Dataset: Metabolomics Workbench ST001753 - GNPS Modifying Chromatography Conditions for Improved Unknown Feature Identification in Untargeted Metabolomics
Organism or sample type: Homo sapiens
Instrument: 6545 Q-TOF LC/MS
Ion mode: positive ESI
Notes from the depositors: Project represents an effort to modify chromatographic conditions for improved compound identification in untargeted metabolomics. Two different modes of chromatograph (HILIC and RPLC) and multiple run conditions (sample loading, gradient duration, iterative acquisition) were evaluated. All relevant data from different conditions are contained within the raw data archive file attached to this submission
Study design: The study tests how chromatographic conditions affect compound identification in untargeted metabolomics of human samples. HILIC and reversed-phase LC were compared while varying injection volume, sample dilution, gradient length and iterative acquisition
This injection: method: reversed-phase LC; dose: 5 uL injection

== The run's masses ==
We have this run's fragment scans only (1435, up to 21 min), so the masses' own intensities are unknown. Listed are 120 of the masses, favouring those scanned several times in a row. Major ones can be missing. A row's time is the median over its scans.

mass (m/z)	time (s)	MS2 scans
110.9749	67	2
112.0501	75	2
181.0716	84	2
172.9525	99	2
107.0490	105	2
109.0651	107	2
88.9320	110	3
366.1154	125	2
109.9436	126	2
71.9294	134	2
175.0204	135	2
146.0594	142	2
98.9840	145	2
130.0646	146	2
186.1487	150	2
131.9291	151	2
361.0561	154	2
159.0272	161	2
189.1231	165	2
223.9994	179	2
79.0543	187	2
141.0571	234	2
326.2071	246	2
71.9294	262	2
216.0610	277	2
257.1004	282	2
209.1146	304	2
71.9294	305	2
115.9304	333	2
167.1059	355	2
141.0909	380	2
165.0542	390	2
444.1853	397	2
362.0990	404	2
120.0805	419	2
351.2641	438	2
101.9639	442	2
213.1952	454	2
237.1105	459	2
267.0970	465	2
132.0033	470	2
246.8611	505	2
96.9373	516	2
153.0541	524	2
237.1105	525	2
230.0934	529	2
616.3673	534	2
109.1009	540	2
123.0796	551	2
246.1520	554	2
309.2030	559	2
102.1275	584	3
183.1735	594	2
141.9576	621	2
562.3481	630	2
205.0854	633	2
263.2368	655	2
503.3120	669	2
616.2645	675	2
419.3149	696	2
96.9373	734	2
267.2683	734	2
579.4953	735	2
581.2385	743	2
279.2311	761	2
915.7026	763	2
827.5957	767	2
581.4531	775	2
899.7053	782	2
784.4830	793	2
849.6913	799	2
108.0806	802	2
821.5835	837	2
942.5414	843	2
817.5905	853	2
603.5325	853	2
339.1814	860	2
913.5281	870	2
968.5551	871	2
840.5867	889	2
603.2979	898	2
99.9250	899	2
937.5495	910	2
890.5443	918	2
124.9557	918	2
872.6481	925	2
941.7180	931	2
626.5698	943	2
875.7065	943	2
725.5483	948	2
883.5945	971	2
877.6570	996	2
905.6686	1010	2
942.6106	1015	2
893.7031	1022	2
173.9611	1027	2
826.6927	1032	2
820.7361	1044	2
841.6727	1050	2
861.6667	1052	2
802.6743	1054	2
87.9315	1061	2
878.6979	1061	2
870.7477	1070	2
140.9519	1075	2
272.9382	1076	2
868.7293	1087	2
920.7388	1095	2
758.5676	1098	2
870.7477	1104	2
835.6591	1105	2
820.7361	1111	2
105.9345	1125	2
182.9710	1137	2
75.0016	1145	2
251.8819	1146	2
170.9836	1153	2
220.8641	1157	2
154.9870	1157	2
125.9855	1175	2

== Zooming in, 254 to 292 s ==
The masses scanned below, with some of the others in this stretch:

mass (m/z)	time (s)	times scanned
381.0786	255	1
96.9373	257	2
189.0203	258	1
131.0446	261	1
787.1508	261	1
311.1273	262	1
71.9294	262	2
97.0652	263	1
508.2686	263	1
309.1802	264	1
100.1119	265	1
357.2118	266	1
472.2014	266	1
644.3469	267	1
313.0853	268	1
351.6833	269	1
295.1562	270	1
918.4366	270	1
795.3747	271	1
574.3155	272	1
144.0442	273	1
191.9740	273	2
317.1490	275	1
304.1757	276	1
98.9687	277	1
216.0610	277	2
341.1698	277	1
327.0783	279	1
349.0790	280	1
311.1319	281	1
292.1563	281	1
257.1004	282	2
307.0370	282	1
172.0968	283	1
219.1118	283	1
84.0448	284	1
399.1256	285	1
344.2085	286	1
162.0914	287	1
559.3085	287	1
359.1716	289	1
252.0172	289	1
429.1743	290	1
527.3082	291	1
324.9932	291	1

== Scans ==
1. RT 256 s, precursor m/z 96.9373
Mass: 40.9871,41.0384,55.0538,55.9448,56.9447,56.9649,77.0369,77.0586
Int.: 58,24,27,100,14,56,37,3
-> No confident match or formula.

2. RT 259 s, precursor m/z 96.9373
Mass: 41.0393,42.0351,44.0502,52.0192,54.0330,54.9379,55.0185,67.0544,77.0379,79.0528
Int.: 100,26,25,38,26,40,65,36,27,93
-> Unassigned.

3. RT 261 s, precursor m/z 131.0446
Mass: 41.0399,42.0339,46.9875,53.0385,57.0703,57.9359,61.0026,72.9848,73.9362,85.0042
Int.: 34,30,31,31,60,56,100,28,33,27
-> By mass alone: 53.0385 C4H5+, 42.0339 C2H4N+.

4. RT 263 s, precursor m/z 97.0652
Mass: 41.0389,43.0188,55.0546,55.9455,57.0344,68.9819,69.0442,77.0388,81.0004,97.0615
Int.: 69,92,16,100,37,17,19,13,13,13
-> C6H9O+; most likely C6H8O as [M+H]+. No structure assigned. (p = 0.75).
Peak assignments:
  m/z 41.0389 C3H5+ (loss of C3H4O)
  m/z 43.0188 C2H3O+ (loss of C4H6)
  m/z 55.0546 C4H7+ (loss of C2H2O)
  m/z 57.0344 C3H5O+ (loss of C3H4)

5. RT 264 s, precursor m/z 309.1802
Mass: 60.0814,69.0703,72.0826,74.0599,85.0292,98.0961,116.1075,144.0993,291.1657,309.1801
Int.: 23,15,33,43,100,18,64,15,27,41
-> Tentatively Diacetolol, CC(=O)Nc1ccc(OCC(O)CNC(C)C)c(C(C)=O)c1 (C16H24N2O4, [M+H]+). (p = 0.62).
Peak assignments:
  m/z 60.0814 C3H10N+
  m/z 69.0703 C5H9+
  m/z 74.0599 C3H8NO+
  m/z 85.0292 C4H5O2+
  m/z 98.0961 C6H12N+
  m/z 116.1075 C6H14NO+
  m/z 309.1801 precursor
Chance of each structure:
  Diacetolol, CC(=O)Nc1ccc(OCC(O)CNC(C)C)c(C(C)=O)c1 as [M+H]+ 0.62
  Befunolol, CC(=O)c1cc2cccc(OCC(O)CNC(C)C)c2o1 as [M+NH4]+ 0.03
  not listed 0.35

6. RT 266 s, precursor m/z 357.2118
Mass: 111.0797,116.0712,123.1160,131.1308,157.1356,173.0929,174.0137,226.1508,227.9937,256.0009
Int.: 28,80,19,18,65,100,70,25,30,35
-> Tentative composition C16H29N4O5+. (p = 0.53).
Peak assignments:
  m/z 111.0797 C7H11O+
  m/z 116.0712 C5H10NO2+
  m/z 123.1160 C9H15+
  m/z 173.0929 C7H13N2O3+
  m/z 174.0137 C4H4N3O5+

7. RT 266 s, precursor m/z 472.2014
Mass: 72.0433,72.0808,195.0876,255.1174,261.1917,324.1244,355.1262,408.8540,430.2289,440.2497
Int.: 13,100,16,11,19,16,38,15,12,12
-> By mass alone: 72.0808 C4H10N+, 72.0433 C3H6NO+.

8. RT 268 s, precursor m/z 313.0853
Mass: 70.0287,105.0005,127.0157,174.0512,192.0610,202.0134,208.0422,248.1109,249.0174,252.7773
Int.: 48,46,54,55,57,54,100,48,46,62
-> By mass alone: 70.0287 C3H4NO+.

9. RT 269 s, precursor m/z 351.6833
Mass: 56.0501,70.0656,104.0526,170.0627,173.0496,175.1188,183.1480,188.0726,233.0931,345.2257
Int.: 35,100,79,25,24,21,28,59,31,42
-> By mass alone: 70.0656 C4H8N+, 56.0501 C3H6N+. Commonly read as 70.0656 (proline immonium), though other structures fit.

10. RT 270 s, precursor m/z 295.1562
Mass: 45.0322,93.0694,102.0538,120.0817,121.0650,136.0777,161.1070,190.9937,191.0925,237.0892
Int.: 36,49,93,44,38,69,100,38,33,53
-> By mass alone: 161.1070 C10H13N2+, 120.0817 C8H10N+, 93.0694 C7H9+, 45.0322 C2H5O+. Commonly read as 120.0817 (phenylalanine immonium), though other structures fit.

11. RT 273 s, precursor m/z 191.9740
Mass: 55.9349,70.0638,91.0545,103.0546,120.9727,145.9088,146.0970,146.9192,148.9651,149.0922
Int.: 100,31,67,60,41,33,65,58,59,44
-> Not annotated.

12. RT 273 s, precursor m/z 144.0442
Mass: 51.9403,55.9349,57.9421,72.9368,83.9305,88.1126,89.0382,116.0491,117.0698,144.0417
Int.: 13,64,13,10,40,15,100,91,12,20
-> Tentative composition C9H6NO+. This spectrum alone may not be enough to confirm it. (p = 0.81).
Peak assignments:
  m/z 89.0382 C7H5+ (loss of C2HNO)
  m/z 116.0491 C8H6N+ (loss of CO)

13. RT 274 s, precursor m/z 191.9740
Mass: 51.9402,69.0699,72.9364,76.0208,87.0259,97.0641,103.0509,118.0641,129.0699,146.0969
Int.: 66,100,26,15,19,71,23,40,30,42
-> No annotation.

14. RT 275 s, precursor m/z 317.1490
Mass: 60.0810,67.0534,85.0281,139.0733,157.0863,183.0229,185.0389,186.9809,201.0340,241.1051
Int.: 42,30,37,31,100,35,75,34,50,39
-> By mass alone: 157.0863 C8H13O3+, 85.0281 C4H5O2+, 60.0810 C3H10N+. Commonly read as 85.0281 (the acylcarnitine marker), though other structures fit.

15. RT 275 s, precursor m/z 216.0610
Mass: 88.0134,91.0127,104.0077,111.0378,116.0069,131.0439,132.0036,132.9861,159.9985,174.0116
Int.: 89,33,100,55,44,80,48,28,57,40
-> Losses from the precursor: C4H8 to 159.9985.

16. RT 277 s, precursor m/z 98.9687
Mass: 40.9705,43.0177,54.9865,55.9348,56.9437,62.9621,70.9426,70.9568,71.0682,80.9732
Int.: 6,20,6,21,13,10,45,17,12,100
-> Reads as inorganic or metal-containing ion. (p = 0.80)

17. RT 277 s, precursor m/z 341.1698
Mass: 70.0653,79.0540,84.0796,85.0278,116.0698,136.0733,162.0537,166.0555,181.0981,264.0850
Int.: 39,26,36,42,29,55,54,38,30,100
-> By mass alone: 116.0698 C5H10NO2+, 85.0278 C4H5O2+, 84.0796 C5H10N+, 79.0540 C6H7+, 70.0653 C4H8N+. Commonly read as 84.0796 (lysine or pipecolate immonium), 70.0653 (proline immonium), though other structures fit. Formula candidates: C16H25N2O6+, score 0.09.

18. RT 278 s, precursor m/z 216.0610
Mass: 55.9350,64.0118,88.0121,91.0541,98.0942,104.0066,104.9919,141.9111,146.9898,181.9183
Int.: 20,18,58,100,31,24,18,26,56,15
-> By mass alone: 91.0541 C7H7+. Commonly read as 91.0541 (benzyl or tropylium), though other structures fit.

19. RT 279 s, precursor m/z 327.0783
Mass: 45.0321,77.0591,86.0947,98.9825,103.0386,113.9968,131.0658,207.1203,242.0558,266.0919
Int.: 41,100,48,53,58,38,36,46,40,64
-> By mass alone: 103.0386 C4H7O3+, 77.0591 C3H9O2+.

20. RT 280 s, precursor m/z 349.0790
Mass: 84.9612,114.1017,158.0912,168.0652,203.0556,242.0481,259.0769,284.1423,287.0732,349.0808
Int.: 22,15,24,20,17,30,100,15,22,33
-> By mass alone: 114.1017 C5H12N3+.

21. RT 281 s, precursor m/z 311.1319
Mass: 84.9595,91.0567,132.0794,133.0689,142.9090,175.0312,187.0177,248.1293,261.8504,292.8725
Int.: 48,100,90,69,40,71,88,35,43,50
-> No confident match or formula.

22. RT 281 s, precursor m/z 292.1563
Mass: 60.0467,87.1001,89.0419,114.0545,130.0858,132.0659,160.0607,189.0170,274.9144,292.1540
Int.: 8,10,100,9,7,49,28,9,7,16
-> By mass alone: 132.0659 C5H10NO3+, 114.0545 C5H8NO2+. Formula candidates: C13H26NO4S+, score 0.27.

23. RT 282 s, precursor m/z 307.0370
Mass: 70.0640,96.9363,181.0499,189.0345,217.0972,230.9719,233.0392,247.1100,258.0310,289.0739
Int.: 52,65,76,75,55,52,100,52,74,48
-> By mass alone: 70.0640 C4H8N+. Commonly read as 70.0640 (proline immonium), though other structures fit.

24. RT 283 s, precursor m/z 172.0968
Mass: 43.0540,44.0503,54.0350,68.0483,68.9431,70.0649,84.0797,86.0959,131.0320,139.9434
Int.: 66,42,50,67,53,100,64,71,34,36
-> C8H14NO3+; most likely C8H13NO3 as [M+H]+. No structure assigned. (p = 0.87).
Peak assignments:
  m/z 43.0540 C3H7+
  m/z 44.0503 C2H6N+
  m/z 54.0350 C3H4N+
  m/z 68.0483 C4H6N+
  m/z 70.0649 C4H8N+
  m/z 84.0797 C5H10N+ (loss of C3H4O3)
  m/z 86.0959 C5H12N+ (loss of C3H2O3)

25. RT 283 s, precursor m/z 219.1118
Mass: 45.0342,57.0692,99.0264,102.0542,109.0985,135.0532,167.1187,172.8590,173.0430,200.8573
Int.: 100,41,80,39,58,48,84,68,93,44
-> By mass alone: 167.1187 C9H15N2O+, 57.0692 C4H9+, 45.0342 C2H5O+.

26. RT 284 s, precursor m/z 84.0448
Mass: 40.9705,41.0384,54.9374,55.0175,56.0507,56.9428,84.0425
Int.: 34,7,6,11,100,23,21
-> Losses from the precursor: CO to 56.0507. By mass alone: 55.0175 C3H3O+, 41.0384 C3H5+.

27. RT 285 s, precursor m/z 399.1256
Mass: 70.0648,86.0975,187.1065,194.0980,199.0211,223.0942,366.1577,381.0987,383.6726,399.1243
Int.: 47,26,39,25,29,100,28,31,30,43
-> Losses from the precursor: C6H8O6 to 223.0942. By mass alone: 86.0975 C5H12N+, 70.0648 C4H8N+. Commonly read as 86.0975 (leucine or isoleucine immonium), 70.0648 (proline immonium), though other structures fit.

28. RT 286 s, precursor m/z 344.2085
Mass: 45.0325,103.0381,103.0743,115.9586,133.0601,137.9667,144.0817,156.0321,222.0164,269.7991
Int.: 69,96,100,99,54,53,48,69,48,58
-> By mass alone: 144.0817 C10H10N+, 103.0381 C4H7O3+, 45.0325 C2H5O+.

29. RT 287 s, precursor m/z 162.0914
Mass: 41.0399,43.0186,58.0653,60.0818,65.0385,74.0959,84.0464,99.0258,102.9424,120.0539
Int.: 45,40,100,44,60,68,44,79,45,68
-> C10H12NO+; most likely C10H11NO as [M+H]+. No structure assigned.

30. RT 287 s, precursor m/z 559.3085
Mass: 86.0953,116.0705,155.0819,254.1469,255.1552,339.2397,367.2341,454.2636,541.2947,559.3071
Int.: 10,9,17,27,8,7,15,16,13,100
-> Tentative composition C24H43N6O9+. (p = 0.57).
Peak assignments:
  m/z 86.0953 C5H12N+
  m/z 116.0705 C5H10NO2+
  m/z 155.0819 C7H11N2O2+
  m/z 454.2636 C21H36N5O6+
  m/z 541.2947 C24H41N6O8+ (loss of H2O)
  m/z 559.3071 precursor

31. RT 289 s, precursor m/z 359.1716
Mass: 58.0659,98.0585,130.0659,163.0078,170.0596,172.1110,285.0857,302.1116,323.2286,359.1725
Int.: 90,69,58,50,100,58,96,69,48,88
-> By mass alone: 130.0659 C9H8N+, 58.0659 C3H8N+. Commonly read as 130.0659 (indole methylene), though other structures fit. Formula candidates: C18H23N4O4+, score 0.20.

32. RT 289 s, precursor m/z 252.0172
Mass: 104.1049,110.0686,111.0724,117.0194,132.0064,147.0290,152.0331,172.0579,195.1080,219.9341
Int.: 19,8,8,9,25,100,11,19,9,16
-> Formula candidates: C7H10NO7S+, score 0.27; C8H11FNO3S2+, score 0.15.

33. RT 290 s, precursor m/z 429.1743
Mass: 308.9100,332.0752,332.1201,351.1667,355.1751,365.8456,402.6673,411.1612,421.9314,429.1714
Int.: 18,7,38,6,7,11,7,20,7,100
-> Losses from the precursor: H2O to 411.1612, C2H2O3 to 355.1751.

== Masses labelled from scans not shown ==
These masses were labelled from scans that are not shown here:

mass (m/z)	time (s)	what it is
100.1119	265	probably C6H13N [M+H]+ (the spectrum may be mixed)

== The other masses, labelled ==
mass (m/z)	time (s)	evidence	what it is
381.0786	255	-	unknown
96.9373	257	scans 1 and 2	unknown
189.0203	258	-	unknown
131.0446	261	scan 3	unknown
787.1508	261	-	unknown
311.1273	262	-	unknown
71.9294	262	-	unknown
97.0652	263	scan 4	probably C6H8O [M+H]+
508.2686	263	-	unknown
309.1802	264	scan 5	tentatively Diacetolol, C16H24N2O4 [M+H]+
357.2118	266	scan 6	tentatively C16H29N4O5+
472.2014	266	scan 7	unknown
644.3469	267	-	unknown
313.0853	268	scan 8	unknown
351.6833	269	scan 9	unknown
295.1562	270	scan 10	unknown
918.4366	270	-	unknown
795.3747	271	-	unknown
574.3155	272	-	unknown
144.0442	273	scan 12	tentatively C9H6NO+
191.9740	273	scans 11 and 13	unknown
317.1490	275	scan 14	unknown
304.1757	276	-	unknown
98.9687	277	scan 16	probably an inorganic or metal-containing ion
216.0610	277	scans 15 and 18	unknown
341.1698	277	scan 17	unknown
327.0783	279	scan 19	unknown
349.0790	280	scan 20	unknown
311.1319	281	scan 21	unknown
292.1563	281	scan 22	unknown
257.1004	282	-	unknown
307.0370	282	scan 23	unknown
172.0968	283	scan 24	probably C8H13NO3 [M+H]+
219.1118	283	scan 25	unknown
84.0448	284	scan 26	unknown
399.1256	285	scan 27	unknown
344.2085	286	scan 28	unknown
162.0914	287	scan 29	probably C10H11NO [M+H]+
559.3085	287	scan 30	tentatively C24H43N6O9+
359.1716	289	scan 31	unknown
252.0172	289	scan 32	unknown
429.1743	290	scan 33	unknown
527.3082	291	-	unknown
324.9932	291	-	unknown